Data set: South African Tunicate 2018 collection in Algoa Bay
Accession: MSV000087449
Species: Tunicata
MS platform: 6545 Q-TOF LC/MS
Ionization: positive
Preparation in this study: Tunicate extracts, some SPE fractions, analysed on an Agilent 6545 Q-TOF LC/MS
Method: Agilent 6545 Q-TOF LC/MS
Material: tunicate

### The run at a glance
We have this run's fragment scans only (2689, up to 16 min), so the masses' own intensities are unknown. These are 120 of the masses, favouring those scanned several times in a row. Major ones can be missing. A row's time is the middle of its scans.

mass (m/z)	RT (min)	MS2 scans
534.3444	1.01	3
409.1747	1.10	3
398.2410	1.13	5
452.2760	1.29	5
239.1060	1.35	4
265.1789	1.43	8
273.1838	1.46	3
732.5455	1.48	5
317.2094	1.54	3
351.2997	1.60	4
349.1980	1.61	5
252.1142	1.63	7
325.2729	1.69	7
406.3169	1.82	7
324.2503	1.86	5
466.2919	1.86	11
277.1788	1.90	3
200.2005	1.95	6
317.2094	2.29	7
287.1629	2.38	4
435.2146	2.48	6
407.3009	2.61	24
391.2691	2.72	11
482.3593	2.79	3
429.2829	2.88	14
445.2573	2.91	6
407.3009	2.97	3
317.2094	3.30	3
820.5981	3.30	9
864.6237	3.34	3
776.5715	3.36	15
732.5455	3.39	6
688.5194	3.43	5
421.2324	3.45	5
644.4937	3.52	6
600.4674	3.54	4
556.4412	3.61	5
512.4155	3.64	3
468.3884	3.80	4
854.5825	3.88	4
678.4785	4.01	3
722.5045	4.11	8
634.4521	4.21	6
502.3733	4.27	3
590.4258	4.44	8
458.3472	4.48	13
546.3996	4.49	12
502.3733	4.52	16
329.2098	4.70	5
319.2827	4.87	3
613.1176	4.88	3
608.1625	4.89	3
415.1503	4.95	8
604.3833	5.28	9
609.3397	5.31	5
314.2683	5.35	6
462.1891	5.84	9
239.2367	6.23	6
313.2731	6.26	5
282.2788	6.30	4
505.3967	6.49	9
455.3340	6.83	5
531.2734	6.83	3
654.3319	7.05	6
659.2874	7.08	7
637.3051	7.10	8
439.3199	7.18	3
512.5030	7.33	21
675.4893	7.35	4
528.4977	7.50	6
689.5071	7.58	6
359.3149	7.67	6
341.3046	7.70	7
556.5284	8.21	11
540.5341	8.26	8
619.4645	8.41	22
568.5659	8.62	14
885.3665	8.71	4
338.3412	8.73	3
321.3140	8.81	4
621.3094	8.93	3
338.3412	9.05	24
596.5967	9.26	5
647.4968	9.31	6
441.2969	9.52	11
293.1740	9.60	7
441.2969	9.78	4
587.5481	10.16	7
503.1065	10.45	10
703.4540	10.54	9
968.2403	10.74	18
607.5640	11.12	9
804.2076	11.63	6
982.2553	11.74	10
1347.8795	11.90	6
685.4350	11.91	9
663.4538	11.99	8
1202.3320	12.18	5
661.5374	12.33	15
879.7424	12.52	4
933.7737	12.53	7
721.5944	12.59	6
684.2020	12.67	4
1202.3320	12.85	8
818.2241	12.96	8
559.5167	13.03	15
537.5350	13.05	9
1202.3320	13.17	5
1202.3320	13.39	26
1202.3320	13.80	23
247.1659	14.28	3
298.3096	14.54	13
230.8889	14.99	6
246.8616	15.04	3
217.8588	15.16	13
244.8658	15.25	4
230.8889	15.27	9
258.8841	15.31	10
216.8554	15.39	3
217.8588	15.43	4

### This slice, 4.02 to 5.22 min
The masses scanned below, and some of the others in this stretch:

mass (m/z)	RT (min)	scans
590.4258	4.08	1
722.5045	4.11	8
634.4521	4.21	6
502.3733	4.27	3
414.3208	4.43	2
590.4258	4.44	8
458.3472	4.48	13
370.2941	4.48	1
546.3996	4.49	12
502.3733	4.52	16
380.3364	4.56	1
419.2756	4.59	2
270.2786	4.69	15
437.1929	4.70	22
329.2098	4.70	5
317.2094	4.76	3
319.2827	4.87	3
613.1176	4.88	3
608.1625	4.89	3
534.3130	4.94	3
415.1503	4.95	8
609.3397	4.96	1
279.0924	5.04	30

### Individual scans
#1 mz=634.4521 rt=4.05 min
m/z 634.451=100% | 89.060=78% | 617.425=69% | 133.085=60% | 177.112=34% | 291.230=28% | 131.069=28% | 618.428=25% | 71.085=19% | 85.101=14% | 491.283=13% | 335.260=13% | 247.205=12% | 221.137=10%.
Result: [M+NH4]+ of C33H60O10. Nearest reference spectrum Nonoxynol-9, CCCCCCCCCc1ccc(OCCOCCOCCOCCOCCOCCOCCOCCOCCO)cc1; the fit is partial, so an isomer is as likely.
Peak formulas, by exact mass:
  71.085 C5H11+
  85.101 C6H13+
  89.060 C4H9O2+
  131.069 C6H11O3+
  133.085 C6H13O3+
  177.112 C8H17O4+
  221.137 C10H21O5+
  247.205 C17H27O+
  291.230 C19H31O2+
  335.260 C24H33N+•
  491.283 C24H43O10+
  617.425 C33H61O10+ (NH3 lost)
  634.451 precursor

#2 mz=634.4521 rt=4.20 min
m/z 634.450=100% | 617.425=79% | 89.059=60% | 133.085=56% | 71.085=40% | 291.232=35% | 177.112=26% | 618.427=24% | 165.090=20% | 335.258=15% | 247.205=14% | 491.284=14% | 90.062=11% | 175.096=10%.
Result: C33H60O10, [M+NH4]+: Nonoxynol-9 or an isomer (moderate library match). c1(CCCCCCCCC)ccc(OCCOCCOCCOCCOCCOCCOCCOCCOCCO)cc1.
Peak formulas, by exact mass:
  71.085 C5H11+
  89.059 C4H9O2+
  133.085 C6H13O3+
  165.090 C10H13O2+
  175.096 C8H15O4+
  177.112 C8H17O4+
  247.205 C17H27O+
  291.232 C19H31O2+
  335.258 C21H35O3+
  491.284 C24H43O10+
  617.425 C33H61O10+ (NH3 lost)
  634.450 precursor

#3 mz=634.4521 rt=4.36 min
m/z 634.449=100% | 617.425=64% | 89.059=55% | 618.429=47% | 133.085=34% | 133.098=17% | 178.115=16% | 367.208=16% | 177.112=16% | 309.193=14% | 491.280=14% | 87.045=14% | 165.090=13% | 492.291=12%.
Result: The ion is C33H64NO10+. (p = 1.00).
Peak formulas, by exact mass:
  87.045 C4H7O2+
  89.059 C4H9O2+
  133.085 C6H13O3+
  165.090 C10H13O2+
  177.112 C8H17O4+
  309.193 C17H27NO4+•
  617.425 C33H61O10+ (NH3 lost)
  634.449 precursor

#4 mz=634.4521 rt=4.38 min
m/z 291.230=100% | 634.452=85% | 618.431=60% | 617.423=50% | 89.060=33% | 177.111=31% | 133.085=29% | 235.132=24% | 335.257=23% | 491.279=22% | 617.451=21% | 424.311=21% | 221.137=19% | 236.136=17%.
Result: The ion is C33H64NO10+. (p = 0.96).
Peak formulas, by exact mass:
  89.060 C4H9O2+
  133.085 C6H13O3+
  177.111 C8H17O4+
  221.137 C10H21O5+
  235.132 C14H19O3+
  291.230 C19H31O2+
  335.257 C21H35O3+
  617.423 C33H61O10+ (NH3 lost)
  634.452 precursor

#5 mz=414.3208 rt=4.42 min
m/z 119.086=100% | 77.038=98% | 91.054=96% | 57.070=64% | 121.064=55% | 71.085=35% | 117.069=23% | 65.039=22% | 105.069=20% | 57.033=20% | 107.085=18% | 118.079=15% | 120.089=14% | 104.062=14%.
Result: Ion formula probably C23H44NO5+. A better scan would help confirm this. (p = 0.70).
Peak formulas, by exact mass:
  57.033 C3H5O+
  57.070 C4H9+
  65.039 C5H5+
  71.085 C5H11+
  77.038 C6H5+
  91.054 C7H7+
  104.062 C8H8+•
  105.069 C8H9+
  107.085 C8H11+
  117.069 C9H9+
  119.086 C9H11+
  121.064 C8H9O+
Structure candidates for C23H40O5 [M+NH4]+, most likely first:
  Pimilprost, CCCCC(C)CC(O)C=CC1C(O)CC2CC(CCOCC(=O)OC)CC21 (18%)
  none of these (82%)

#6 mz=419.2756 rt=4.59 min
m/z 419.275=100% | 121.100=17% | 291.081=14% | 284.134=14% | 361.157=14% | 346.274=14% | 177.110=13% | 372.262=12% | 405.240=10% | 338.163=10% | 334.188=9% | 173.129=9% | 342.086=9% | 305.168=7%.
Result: Fragments with one fitting formula: 121.100 C9H13+.

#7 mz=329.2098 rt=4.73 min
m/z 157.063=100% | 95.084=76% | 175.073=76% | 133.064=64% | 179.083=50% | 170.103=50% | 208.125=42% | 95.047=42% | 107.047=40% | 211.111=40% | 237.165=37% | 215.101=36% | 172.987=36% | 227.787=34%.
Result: Fragments with one fitting formula: 170.103 C6H12N5O+.

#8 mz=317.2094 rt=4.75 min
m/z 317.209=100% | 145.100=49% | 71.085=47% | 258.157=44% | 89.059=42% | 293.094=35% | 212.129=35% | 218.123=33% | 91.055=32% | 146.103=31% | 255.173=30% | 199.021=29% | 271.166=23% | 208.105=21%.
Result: Ion formula probably C20H29O3+. A better scan would help confirm this. Much of the strong signal is not assigned to this ion.

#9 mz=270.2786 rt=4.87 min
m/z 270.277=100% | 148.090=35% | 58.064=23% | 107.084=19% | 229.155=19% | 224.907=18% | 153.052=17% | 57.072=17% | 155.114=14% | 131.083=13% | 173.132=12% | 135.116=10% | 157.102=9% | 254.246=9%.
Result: The ion is C17H36NO+. A better scan would help confirm this. Much of the strong signal is not assigned to this ion.

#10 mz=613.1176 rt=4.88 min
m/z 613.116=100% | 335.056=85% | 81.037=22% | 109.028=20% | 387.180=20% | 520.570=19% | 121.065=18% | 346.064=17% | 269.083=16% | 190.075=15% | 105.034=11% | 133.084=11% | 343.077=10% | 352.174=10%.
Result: Fragments with one fitting formula: 121.065 C8H9O+.

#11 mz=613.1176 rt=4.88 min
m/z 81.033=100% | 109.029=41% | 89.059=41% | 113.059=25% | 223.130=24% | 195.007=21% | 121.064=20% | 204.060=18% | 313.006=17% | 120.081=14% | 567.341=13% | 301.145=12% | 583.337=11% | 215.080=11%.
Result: Fragments with one fitting formula: 120.081 C8H10N+, 109.029 C6H5O2+, 89.059 C4H9O2+.

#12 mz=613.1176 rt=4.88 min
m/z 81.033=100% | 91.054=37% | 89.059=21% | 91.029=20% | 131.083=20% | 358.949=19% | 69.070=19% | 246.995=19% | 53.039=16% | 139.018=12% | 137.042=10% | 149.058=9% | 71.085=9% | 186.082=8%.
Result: Fragments with one fitting formula: 91.054 C7H7+, 89.059 C4H9O2+, 71.085 C5H11+, 69.070 C5H9+, 53.039 C4H5+.

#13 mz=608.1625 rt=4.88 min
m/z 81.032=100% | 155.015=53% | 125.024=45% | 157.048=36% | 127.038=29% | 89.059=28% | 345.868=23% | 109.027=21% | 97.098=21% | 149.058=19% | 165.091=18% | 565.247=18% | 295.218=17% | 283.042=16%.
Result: Fragments with one fitting formula: 125.024 C6H5O3+, 89.059 C4H9O2+.

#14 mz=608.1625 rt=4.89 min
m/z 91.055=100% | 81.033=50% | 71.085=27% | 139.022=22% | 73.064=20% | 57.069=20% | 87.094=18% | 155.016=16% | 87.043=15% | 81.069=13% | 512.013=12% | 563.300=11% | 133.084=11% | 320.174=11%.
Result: Fragments with one fitting formula: 91.055 C7H7+, 81.069 C6H9+, 71.085 C5H11+, 57.069 C4H9+.

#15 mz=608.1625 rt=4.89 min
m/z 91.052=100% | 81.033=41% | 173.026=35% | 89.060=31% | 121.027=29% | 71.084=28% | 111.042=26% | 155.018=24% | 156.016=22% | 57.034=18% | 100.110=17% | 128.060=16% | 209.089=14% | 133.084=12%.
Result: Fragments with one fitting formula: 89.060 C4H9O2+, 57.034 C3H5O+.

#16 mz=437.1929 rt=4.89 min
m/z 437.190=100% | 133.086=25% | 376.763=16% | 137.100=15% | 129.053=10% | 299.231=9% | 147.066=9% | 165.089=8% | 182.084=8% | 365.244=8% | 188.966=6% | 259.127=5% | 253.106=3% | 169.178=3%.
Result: Ion formula probably C24H30NaO6+. A better scan would help confirm this.

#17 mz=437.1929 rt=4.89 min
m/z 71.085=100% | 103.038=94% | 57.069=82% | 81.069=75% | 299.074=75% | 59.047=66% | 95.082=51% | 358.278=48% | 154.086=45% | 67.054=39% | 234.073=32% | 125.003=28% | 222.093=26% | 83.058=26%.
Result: Ion formula probably C24H30NaO6+. A better scan would help confirm this. (p = 0.71).
Peak formulas, by exact mass:
  57.069 C4H9+
  67.054 C5H7+
  71.085 C5H11+
  81.069 C6H9+
  103.038 C4H7O3+
Structure candidates for C24H30O6 [M+Na]+, most likely first:
  Eplerenone, COC(=O)C1CC2=CC(=O)CCC2(C)C23OC2CC2(C)C(CCC24CCC(=O)O4)C13 (13%)
  none of these (87%)

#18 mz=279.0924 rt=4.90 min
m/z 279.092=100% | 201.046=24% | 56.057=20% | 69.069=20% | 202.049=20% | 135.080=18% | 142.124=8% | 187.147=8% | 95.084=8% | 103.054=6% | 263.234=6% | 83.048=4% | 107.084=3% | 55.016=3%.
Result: Tentatively Triphenylphosphine oxide, O=P(c1ccccc1)(c1ccccc1)c1ccccc1 (C18H15OP, [M+H]+).

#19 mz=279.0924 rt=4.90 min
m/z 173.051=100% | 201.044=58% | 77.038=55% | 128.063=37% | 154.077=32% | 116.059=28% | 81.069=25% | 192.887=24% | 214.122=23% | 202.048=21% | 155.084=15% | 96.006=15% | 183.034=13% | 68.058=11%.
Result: Best structure, with high confidence: Triphenylphosphine oxide, O=P(c1ccccc1)(c1ccccc1)c1ccccc1 (C18H15OP, [M+H]+).

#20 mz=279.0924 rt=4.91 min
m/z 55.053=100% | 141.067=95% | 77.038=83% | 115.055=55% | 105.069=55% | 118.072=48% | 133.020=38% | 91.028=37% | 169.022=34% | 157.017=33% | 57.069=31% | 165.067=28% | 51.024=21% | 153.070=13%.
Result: The ion is C18H16OP+. A better scan would help confirm this.

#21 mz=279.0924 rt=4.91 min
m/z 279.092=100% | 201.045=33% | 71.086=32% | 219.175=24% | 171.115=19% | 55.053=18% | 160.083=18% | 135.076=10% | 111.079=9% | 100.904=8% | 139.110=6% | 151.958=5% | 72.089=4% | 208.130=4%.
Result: [M+H]+ of C18H15OP; a weak lead is Triphenylphosphine oxide, O=P(c1ccccc1)(c1ccccc1)c1ccccc1 or something close to it.

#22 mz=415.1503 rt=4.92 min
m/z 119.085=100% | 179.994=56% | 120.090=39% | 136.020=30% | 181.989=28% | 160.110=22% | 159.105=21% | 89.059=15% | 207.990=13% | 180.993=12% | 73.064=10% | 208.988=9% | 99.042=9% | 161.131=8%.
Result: Fragments with one fitting formula: 161.131 C12H17+, 119.085 C9H11+, 89.059 C4H9O2+.

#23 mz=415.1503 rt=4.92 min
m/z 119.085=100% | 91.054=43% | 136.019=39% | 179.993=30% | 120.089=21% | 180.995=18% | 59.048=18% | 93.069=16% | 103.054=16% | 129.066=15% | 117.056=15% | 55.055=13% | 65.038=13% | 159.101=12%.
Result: Fragments with one fitting formula: 159.101 C8H15O3+, 119.085 C9H11+, 103.054 C8H7+, 91.054 C7H7+, 65.038 C5H5+.

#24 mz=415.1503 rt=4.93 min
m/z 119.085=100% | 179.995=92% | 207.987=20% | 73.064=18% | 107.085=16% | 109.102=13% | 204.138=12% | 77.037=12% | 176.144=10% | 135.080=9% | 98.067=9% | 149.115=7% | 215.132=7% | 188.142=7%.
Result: Fragments with one fitting formula: 135.080 C9H11O+, 119.085 C9H11+, 107.085 C8H11+.

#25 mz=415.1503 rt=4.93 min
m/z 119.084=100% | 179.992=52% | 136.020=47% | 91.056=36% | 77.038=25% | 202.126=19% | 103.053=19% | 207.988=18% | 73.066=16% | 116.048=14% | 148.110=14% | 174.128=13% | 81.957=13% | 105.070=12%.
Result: Ion formula probably C21H23N2O7+. (p = 0.57).
Peak formulas, by exact mass:
  77.038 C6H5+
  103.053 C8H7+
  105.070 C8H9+
  119.084 C9H11+
  174.128 C12H16N+

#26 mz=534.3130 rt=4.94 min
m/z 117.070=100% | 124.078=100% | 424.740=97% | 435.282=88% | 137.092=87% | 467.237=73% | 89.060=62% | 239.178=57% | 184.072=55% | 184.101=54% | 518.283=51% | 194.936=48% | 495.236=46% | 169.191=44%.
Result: Fragments with one fitting formula: 117.070 C9H9+, 89.060 C4H9O2+.

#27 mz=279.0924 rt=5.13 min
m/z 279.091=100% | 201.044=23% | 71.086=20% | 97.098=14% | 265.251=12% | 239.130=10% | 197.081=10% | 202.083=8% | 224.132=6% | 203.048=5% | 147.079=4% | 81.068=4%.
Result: Ion formula probably C18H16OP+.

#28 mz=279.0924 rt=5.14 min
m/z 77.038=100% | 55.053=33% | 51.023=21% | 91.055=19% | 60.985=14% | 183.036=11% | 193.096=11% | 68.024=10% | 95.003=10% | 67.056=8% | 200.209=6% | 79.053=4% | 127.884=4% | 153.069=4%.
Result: The ion is C18H16OP+. A better scan would help confirm this.

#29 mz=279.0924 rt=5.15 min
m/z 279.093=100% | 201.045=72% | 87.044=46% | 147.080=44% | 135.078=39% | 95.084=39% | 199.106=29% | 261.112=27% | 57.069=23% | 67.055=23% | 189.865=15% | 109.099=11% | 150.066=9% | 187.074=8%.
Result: Likely Triphenylphosphine oxide, O=P(c1ccccc1)(c1ccccc1)c1ccccc1 (C18H15OP, [M+H]+).

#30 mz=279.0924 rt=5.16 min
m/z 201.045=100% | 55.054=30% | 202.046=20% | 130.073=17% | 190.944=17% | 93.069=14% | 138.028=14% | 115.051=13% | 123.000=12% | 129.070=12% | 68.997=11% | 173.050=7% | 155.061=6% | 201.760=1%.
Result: Likely Triphenylphosphine oxide, O=P(c1ccccc1)(c1ccccc1)c1ccccc1 (C18H15OP, [M+H]+).

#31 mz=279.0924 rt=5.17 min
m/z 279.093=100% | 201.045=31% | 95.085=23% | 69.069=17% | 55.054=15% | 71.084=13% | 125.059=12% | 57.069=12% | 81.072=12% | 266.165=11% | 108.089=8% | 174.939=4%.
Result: Ion formula probably C15H16N2NaS+. (p = 0.58).
Peak formulas, by exact mass:
  55.054 C4H7+
  57.069 C4H9+
  69.069 C5H9+
  71.084 C5H11+
  95.085 C7H11+
  201.045 C9H10N2NaS+ (C6H6 lost)
  279.093 precursor
Structure candidates for C15H16N2S [M+Na]+, most likely first:
  2-amino-5-methyl-4-(4-propylphenyl)thiophene-3-carbonitrile, CCCc1ccc(-c2c(C)sc(N)c2C#N)cc1 (19%)
  none of these (81%)

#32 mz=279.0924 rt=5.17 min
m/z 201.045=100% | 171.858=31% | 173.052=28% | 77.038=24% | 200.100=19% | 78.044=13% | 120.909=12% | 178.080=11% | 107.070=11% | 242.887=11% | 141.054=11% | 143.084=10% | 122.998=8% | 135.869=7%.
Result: Likely Triphenylphosphine oxide, O=P(c1ccccc1)(c1ccccc1)c1ccccc1 (C18H15OP, [M+H]+).

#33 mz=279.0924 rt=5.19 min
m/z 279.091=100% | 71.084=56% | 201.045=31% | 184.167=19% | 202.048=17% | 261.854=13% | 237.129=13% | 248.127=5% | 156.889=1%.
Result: Ion formula probably C18H16OP+.

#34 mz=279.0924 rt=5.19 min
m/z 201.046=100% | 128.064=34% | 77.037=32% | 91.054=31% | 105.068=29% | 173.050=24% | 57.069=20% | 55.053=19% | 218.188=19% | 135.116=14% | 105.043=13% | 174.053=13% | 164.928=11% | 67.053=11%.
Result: Likely Triphenylphosphine oxide, O=P(c1ccccc1)(c1ccccc1)c1ccccc1 (C18H15OP, [M+H]+).

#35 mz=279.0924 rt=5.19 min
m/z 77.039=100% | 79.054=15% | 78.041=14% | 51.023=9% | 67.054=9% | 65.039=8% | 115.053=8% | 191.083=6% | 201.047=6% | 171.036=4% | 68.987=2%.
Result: The ion is C18H16OP+.

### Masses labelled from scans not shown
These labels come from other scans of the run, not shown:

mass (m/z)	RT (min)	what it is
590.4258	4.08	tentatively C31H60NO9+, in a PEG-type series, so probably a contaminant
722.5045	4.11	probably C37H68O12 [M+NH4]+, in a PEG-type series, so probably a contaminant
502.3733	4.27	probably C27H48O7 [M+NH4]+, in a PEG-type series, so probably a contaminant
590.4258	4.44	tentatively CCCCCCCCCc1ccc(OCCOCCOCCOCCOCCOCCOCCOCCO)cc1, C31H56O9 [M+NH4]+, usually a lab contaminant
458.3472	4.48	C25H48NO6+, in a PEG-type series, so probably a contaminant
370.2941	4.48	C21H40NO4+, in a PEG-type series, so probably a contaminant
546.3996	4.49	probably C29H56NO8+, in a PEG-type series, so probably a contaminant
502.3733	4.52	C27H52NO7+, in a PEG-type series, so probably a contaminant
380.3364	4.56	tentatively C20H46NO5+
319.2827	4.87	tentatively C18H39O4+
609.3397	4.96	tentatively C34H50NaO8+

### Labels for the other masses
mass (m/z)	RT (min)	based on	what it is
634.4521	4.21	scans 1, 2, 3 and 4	tentatively Nonoxynol-9 or an isomer, C33H60O10 [M+NH4]+, usually a lab contaminant
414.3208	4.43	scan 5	tentatively C23H44NO5+, in a PEG-type series, so probably a contaminant
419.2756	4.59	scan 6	unknown
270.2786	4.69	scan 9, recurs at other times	probably C17H36NO+ (the spectrum may be mixed) (perhaps background, or a peak's tail)
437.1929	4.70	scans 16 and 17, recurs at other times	tentatively C24H30NaO6+ (perhaps background, or a peak's tail)
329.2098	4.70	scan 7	unknown
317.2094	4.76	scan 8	tentatively C20H29O3+ (the spectrum may be mixed)
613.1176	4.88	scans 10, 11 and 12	unknown
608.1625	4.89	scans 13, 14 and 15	unknown
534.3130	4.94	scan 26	unknown
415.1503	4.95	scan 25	tentatively C21H23N2O7+
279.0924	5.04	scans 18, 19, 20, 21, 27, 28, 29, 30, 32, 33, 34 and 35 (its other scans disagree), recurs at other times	likely Triphenylphosphine oxide, C18H15OP [M+H]+, usually a lab contaminant (perhaps background, or a peak's tail)